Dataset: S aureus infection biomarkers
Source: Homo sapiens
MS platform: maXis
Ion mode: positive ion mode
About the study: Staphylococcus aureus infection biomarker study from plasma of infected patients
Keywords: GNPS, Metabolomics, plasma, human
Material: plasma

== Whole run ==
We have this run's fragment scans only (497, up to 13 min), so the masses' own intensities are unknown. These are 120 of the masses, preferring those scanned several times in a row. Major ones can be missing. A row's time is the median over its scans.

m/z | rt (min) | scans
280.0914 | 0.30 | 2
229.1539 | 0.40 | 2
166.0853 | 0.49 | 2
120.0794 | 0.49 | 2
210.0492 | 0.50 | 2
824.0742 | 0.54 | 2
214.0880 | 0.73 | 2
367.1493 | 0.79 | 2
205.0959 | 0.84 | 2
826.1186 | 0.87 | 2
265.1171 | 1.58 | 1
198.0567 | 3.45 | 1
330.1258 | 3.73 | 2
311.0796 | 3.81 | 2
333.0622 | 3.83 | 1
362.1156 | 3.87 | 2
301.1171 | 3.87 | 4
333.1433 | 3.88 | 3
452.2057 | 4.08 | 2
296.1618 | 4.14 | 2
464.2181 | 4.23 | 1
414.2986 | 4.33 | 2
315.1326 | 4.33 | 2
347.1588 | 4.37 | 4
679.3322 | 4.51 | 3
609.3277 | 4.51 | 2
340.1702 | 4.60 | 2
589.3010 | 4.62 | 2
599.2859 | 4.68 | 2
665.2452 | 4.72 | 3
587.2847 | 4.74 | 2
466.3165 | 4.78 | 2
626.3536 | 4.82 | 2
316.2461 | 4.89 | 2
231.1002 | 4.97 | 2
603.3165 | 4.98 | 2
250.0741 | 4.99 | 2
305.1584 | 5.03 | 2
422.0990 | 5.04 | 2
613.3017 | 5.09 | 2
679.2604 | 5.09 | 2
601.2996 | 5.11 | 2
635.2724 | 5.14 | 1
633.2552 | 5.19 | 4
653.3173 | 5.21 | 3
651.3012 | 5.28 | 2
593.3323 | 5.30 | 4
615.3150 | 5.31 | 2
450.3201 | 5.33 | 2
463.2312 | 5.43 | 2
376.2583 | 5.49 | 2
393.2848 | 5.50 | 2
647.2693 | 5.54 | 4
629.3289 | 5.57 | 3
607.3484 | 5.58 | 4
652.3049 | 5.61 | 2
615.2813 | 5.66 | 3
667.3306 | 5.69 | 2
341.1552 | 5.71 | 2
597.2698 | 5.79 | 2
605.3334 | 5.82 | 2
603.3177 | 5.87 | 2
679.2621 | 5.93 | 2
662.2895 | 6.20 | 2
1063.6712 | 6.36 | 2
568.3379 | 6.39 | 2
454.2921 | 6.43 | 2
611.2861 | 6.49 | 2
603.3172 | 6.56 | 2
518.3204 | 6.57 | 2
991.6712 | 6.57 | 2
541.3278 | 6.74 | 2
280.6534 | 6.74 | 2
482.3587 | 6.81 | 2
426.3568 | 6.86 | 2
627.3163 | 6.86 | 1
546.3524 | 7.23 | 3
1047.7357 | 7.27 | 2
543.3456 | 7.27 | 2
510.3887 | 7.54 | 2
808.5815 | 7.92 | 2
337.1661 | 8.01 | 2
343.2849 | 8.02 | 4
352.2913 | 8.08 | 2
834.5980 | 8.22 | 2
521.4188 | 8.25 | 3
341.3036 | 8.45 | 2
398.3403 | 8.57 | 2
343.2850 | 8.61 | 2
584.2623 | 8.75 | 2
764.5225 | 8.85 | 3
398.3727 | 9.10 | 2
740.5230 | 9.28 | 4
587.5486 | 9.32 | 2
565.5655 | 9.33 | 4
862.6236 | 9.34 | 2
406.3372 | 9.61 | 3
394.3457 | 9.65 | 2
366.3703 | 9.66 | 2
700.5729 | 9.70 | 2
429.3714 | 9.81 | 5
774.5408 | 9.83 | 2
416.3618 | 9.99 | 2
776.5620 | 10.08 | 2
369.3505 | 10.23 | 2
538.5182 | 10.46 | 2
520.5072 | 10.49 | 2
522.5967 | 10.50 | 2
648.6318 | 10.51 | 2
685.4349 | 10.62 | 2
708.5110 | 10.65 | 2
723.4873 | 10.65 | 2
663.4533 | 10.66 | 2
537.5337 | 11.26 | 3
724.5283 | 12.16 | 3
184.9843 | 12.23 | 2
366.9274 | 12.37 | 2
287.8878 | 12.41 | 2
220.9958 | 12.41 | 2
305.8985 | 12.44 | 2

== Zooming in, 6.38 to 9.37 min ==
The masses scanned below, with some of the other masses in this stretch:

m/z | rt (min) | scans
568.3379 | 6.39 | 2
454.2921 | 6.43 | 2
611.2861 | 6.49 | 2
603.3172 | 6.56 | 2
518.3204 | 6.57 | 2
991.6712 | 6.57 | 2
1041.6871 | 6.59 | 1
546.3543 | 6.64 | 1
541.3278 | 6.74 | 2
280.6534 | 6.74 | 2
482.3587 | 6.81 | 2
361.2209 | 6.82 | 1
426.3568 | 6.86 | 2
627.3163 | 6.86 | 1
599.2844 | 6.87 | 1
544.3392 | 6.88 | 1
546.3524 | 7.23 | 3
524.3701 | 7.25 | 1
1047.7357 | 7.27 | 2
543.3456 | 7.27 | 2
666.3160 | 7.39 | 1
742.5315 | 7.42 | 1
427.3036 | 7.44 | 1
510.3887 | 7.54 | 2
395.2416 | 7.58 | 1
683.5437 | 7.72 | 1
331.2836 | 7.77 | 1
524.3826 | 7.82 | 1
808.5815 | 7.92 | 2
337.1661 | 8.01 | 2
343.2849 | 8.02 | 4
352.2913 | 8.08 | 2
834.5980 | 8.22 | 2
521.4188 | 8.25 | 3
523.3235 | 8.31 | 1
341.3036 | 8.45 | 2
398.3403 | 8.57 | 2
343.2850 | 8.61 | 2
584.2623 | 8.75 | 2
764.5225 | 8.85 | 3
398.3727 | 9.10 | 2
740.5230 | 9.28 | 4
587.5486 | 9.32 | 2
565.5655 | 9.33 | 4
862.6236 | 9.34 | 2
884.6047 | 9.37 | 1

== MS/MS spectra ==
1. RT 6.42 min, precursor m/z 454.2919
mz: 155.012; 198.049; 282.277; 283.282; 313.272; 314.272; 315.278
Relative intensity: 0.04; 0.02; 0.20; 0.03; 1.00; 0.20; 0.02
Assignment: Level 3: LPE 16:0 | C21H44NO7P | [M+H]+.
Peak formulas, by exact mass:
  m/z 282.277 C18H36NO+
  m/z 313.272 C19H37O3+

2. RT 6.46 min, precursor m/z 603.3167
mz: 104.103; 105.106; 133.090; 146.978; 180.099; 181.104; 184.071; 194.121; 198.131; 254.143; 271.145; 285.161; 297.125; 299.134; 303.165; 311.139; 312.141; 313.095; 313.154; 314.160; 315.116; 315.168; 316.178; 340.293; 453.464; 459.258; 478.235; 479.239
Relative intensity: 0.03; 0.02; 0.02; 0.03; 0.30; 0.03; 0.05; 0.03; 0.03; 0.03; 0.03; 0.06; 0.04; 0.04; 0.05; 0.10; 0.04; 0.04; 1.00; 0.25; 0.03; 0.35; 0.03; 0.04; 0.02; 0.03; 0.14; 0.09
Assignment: The ion is C34H43N4O6+. (p = 0.99). Class: Tetrapyrroles and derivatives.
Peak formulas, by exact mass:
  m/z 285.161 C22H21+
  m/z 303.165 C12H23N4O5+
  m/z 311.139 C23H19O+
  m/z 313.095 C20H13N2O2+
  m/z 315.168 C18H23N2O3+
  m/z 478.235 C32H32NO3+
  m/z 479.239 C29H35O6+

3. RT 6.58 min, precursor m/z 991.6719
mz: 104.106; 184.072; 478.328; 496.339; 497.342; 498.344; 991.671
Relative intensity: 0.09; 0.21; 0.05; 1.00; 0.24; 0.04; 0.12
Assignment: The ion is C48H101N2O14P2+. (p = 0.98). Class: Glycerophospholipids.
Peak formulas, by exact mass:
  m/z 104.106 C5H14NO+
  m/z 184.072 C5H15NO4P+
  m/z 991.671 precursor

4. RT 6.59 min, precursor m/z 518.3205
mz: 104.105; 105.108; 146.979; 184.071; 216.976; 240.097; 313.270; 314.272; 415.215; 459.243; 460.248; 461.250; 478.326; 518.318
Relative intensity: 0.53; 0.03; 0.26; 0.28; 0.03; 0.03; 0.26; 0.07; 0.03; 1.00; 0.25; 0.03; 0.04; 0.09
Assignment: The ion is C24H50NNaO7P+. (p = 1.00). Class: Glycerophospholipids.
Peak formulas, by exact mass:
  m/z 104.105 C5H14NO+
  m/z 313.270 C19H37O3+
  m/z 459.243 C21H41NaO7P+
  m/z 518.318 precursor

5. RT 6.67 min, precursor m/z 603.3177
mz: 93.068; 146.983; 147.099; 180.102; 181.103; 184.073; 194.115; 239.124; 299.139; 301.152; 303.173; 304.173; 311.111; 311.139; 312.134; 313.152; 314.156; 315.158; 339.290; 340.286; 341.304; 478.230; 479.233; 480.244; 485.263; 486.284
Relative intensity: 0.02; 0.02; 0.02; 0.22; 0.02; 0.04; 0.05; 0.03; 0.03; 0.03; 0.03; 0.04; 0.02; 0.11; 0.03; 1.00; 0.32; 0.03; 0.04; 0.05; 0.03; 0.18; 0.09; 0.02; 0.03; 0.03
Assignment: The ion is C34H43N4O6+. (p = 0.99). Class: Tetrapyrroles and derivatives.
Peak formulas, by exact mass:
  m/z 313.152 C18H21N2O3+
  m/z 478.230 C27H32N3O5+
  m/z 479.233 C31H31N2O3+

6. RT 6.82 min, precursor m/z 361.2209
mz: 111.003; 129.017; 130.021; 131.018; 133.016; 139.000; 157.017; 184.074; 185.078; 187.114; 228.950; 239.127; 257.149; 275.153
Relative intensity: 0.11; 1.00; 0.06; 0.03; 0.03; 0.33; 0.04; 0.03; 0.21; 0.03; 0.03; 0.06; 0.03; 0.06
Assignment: Likely Tributyl citrate, CCCCOC(=O)CC(O)(CC(=O)OCCCC)C(=O)OCCCC (C18H32O7, [M+H]+). (p = 0.83). Class: Carboxylic acids and derivatives. Another ion of the same compound would help confirm this.
Peak formulas, by exact mass:
  m/z 129.017 C5H5O4+
  m/z 185.078 C9H13O4+

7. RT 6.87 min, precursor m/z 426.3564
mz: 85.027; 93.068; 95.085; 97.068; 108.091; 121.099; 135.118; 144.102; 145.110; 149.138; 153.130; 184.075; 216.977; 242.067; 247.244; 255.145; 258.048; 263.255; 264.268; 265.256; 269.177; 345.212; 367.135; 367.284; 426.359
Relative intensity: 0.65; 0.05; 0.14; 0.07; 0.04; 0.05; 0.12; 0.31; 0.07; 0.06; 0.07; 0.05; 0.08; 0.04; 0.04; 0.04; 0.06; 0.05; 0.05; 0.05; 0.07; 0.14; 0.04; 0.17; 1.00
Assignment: Fragments are those of a acylcarnitine. Mass fits CAR 18:1, C25H47NO4, as [M+H]+. Double-bond position and branching are not determined.
Peak formulas, by exact mass:
  m/z 85.027 C4H5O2+
  m/z 93.068 C7H9+
  m/z 95.085 C7H11+
  m/z 121.099 C9H13+
  m/z 144.102 C7H14NO2+
  m/z 264.268 C18H34N+
  m/z 367.284 C22H39O4+
  m/z 426.359 precursor

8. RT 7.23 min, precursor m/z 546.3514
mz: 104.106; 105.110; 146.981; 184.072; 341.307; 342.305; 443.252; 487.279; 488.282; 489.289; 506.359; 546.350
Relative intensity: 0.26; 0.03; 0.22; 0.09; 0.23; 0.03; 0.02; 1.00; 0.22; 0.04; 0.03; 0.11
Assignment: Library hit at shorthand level: LPC 18:0 | C26H54NO7P | [M+Na]+. The spectrum gives chain length, not branching or attachment site. Class: lysophosphatidylcholine.
Peak formulas, by exact mass:
  m/z 104.106 C5H14NO+
  m/z 146.981 C2H5NaO4P+
  m/z 443.252 C21H41NaO6P+
  m/z 487.279 C23H45NaO7P+
  m/z 546.350 precursor

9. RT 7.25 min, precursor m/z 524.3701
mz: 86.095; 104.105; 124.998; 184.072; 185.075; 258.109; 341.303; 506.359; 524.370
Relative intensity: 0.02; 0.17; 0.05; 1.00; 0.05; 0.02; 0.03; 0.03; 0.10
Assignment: Appears at about the same time as scan 8, and together they fit one molecule, C26H54NO7P, as [M+Na]+ there and [M+H]+ here. Level 3: LPC 18:0 | C26H54NO7P | [M+H]+. Branching and the place of the chain on the backbone are not determined.
Peak formulas, by exact mass:
  m/z 104.105 C5H14NO+
  m/z 124.998 C2H6O4P+
  m/z 184.072 C5H15NO4P+
  m/z 524.370 precursor

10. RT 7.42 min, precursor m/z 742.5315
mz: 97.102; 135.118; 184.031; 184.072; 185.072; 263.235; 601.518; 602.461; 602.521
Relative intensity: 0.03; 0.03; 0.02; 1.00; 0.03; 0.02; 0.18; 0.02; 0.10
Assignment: The ion is C41H77NO8P+. (p = 0.99). Class: Glycerophospholipids.
Peak formulas, by exact mass:
  m/z 184.072 C5H15NO4P+
  m/z 601.518 C39H69O4+
  m/z 602.521 C35H73NO4P+

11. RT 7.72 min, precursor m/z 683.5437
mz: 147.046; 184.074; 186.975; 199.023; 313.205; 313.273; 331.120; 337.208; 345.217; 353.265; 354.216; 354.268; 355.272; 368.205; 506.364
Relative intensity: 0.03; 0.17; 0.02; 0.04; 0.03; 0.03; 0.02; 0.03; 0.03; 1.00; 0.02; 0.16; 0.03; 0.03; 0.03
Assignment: The ion is C38H76NaO8+. (p = 0.95)

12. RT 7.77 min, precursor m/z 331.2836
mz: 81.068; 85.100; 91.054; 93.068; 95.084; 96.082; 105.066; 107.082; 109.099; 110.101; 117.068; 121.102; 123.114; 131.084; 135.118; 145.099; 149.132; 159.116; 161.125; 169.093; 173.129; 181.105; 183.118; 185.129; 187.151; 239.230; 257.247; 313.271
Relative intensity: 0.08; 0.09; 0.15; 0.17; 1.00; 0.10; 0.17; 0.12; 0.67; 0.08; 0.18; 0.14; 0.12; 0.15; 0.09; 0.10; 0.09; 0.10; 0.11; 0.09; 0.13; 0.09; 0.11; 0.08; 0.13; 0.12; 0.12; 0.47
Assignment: The ion is C19H39O4+. (p = 0.97).
Peak formulas, by exact mass:
  m/z 81.068 C6H9+
  m/z 85.100 C6H13+
  m/z 91.054 C7H7+
  m/z 93.068 C7H9+
  m/z 95.084 C7H11+
  m/z 109.099 C8H13+
  m/z 117.068 C9H9+
  m/z 131.084 C10H11+
  m/z 145.099 C11H13+
  m/z 149.132 C11H17+
  m/z 159.116 C12H15+
  m/z 257.247 C16H33O2+
  m/z 313.271 C19H37O3+

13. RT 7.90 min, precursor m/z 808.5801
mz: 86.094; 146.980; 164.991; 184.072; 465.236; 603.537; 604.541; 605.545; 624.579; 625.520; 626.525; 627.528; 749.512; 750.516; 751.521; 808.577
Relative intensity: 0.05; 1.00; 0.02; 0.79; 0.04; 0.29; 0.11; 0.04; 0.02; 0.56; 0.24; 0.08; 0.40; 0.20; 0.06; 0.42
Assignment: Level 3: C44H84NO8P | [M+Na]+ | PC 36:2 or isomer. Compound class: phosphatidylcholine.
Peak formulas, by exact mass:
  m/z 146.980 C2H5NaO4P+
  m/z 808.577 precursor

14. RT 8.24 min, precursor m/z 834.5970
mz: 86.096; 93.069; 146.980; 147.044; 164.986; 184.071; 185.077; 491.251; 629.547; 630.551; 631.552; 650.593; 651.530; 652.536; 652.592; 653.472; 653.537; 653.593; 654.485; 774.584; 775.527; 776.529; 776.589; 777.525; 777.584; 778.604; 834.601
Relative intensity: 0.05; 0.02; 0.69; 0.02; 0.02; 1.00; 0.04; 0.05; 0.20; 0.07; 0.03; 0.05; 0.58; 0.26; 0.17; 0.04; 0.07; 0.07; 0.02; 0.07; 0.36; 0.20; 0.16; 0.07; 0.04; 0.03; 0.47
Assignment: C48H85NO8P+; most likely C48H84NO8P as [M+H]+. No structure assigned. This scan alone may not settle the call. (p = 0.75).
Peak formulas, by exact mass:
  m/z 86.096 C5H12N+
  m/z 184.071 C5H15NO4P+
  m/z 491.251 C27H40O6P+
  m/z 629.547 C41H73O4+
  m/z 775.527 C45H76O8P+
  m/z 776.589 C46H83NO6P+
  m/z 834.601 precursor

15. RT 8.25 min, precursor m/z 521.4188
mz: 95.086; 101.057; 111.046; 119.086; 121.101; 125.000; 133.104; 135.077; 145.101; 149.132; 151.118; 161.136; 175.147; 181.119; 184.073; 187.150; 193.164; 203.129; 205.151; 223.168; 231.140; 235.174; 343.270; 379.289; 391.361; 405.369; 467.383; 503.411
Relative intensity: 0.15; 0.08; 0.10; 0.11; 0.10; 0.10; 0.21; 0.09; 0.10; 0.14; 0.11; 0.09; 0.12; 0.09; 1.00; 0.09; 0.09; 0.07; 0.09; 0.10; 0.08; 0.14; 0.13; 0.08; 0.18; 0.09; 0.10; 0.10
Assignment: Small ions: 149.132 C11H17+, 145.101 C11H13+, 121.101 C9H13+, 119.086 C9H11+, 95.086 C7H11+. No confident formula. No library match.

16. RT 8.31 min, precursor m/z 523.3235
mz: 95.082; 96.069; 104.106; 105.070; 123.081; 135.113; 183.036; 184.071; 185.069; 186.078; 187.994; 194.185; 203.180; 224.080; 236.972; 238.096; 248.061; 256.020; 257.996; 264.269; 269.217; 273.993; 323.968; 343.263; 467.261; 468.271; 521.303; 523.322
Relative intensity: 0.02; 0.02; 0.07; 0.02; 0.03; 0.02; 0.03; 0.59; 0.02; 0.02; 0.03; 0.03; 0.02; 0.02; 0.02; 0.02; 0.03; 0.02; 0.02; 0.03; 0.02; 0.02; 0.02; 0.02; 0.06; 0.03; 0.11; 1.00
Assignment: Precursor loses C4H8 to 467.261. Small ions: 104.106 C5H14NO+. No confident formula. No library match.

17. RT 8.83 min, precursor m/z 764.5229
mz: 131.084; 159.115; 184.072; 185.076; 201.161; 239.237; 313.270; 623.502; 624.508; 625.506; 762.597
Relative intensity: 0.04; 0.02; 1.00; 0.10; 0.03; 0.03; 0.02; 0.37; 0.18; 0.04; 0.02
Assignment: The ion is C43H75NO8P+. (p = 0.99). Class: Glycerophospholipids.
Peak formulas, by exact mass:
  m/z 184.072 C5H15NO4P+
  m/z 623.502 C41H67O4+
  m/z 624.508 C37H71NO4P+

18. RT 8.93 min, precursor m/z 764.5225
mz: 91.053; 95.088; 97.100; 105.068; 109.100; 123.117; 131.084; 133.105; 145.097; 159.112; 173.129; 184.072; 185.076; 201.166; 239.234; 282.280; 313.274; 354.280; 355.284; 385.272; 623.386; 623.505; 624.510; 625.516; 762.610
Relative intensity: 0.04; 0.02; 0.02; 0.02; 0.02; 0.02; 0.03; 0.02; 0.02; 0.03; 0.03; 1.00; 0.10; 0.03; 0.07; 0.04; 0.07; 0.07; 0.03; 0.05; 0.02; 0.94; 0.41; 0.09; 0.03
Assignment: The ion is C43H75NO8P+. (p = 0.99). Class: Glycerophospholipids.
Peak formulas, by exact mass:
  m/z 184.072 C5H15NO4P+
  m/z 239.234 C16H31O+
  m/z 385.272 C25H37O3+

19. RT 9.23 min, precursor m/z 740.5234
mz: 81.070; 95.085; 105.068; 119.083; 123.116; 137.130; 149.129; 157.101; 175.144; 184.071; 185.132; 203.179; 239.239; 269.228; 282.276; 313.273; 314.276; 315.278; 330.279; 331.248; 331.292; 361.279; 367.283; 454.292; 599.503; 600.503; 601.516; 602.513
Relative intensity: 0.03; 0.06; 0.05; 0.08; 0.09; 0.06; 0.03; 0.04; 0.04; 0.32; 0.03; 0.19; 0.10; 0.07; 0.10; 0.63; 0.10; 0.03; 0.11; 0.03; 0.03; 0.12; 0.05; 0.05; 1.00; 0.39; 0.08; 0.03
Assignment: The ion is C41H75NO8P+. (p = 1.00). Class: Glycerophospholipids.
Peak formulas, by exact mass:
  m/z 95.085 C7H11+
  m/z 105.068 C8H9+
  m/z 123.116 C9H15+
  m/z 137.130 C10H17+
  m/z 184.071 C5H15NO4P+
  m/z 203.179 C15H23+
  m/z 282.276 C18H36NO+
  m/z 313.273 C19H37O3+
  m/z 330.279 C22H36NO+
  m/z 367.283 C22H39O4+
  m/z 454.292 C21H45NO7P+
  m/z 599.503 C39H67O4+
  m/z 601.516 C39H69O4+

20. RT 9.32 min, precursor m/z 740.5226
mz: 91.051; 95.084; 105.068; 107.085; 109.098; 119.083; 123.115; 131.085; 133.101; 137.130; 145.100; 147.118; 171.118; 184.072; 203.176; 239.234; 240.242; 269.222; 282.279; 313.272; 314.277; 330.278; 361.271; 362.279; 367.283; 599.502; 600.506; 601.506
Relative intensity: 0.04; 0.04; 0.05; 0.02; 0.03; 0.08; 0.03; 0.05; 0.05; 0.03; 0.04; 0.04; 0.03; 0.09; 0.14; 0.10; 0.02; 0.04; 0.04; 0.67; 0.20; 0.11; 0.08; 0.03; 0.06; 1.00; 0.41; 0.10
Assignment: The ion is C41H75NO8P+. (p = 1.00). Class: Glycerophospholipids.
Peak formulas, by exact mass:
  m/z 105.068 C8H9+
  m/z 131.085 C10H11+
  m/z 133.101 C10H13+
  m/z 184.072 C5H15NO4P+
  m/z 239.234 C16H31O+
  m/z 282.279 C18H36NO+
  m/z 313.272 C19H37O3+
  m/z 330.278 C22H36NO+
  m/z 361.271 C23H37O3+
  m/z 367.283 C22H39O4+
  m/z 599.502 C39H67O4+

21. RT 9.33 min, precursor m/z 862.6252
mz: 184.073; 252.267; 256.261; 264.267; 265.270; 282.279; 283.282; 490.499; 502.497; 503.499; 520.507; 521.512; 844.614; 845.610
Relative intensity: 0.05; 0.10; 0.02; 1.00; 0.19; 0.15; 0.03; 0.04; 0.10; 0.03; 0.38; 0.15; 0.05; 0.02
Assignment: Lipid Hex2Cer 18:1;O2/16:0 (C46H87NO13, [M+H]+), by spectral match. Double-bond positions are not determined. Belongs to dihexosylceramide.
Peak formulas, by exact mass:
  m/z 252.267 C17H34N+
  m/z 256.261 C16H34NO+
  m/z 264.267 C18H34N+
  m/z 282.279 C18H36NO+
  m/z 502.497 C34H64NO+
  m/z 520.507 C34H66NO2+
  m/z 844.614 C46H86NO12+

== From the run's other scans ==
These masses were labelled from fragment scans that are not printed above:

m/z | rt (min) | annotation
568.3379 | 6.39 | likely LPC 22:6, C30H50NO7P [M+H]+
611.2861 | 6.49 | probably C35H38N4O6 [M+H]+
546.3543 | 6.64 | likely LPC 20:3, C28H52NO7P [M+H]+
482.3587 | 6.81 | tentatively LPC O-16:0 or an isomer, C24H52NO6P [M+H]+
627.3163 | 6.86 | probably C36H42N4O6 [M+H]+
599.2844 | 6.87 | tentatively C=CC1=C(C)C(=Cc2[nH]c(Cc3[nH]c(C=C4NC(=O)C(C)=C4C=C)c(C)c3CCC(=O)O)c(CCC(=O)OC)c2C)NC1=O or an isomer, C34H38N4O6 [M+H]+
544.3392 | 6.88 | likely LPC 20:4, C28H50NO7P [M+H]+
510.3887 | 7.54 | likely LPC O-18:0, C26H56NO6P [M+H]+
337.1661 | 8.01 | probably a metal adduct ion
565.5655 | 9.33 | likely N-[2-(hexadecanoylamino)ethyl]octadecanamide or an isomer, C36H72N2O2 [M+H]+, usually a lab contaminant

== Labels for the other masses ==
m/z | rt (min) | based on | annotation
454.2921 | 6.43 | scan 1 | LPE 16:0, C21H44NO7P [M+H]+
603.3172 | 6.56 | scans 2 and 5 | C34H43N4O6+
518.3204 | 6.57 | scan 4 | C24H50NNaO7P+
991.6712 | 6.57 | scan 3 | C48H101N2O14P2+
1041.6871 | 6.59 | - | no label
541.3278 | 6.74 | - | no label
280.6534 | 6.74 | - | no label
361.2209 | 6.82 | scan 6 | likely Tributyl citrate, C18H32O7 [M+H]+, usually a lab contaminant
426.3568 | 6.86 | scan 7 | CAR 18:1, C25H47NO4 [M+H]+
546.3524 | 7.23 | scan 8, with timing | probably [M+Na]+ of the molecule that gives 524.3701 (LPC 18:0)
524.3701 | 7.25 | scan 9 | LPC 18:0, C26H54NO7P [M+H]+
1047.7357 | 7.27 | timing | probably [2M+H]+ of the molecule that gives 524.3701 (LPC 18:0)
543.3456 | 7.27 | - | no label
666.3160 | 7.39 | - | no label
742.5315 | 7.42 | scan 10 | C41H77NO8P+
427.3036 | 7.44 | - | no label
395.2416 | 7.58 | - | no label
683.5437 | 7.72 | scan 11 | C38H76NaO8+
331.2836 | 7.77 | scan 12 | C19H39O4+
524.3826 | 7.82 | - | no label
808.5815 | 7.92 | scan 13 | tentatively PC 36:2 or an isomer, C44H84NO8P [M+Na]+
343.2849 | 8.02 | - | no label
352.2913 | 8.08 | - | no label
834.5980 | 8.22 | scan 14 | probably C48H84NO8P [M+H]+
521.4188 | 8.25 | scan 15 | no label
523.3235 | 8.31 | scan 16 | no label
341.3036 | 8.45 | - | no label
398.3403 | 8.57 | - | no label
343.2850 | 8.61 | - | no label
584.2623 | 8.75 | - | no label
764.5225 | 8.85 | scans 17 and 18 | C43H75NO8P+
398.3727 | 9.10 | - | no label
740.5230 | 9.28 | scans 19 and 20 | C41H75NO8P+
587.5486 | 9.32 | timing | probably [M+Na]+ of the molecule that gives 565.5655 (likely N-[2-(hexadecanoylamino)ethyl]octadecanamide or an isomer), usually a lab contaminant
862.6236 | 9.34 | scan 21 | putatively Hex2Cer 18:1;O2/16:0, C46H87NO13 [M+H]+
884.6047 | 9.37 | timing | probably [M+Na]+ of the molecule that gives 862.6236 (putatively Hex2Cer 18:1;O2/16:0)

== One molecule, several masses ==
- At 7.25 min, 3 masses probably come from one molecule, LPC 18:0 (C26H54NO7P): 524.3701 [M+H]+, 546.3524 [M+Na]+ and 1047.7357 [2M+H]+.
- At 9.33 min, 2 masses probably come from one molecule, likely N-[2-(hexadecanoylamino)ethyl]octadecanamide or an isomer (C36H72N2O2), usually a lab contaminant: 565.5655 [M+H]+ and 587.5486 [M+Na]+.
- At 9.34 min, 2 masses probably come from one molecule, putatively Hex2Cer 18:1;O2/16:0 (C46H87NO13): 862.6236 [M+H]+ and 884.6047 [M+Na]+.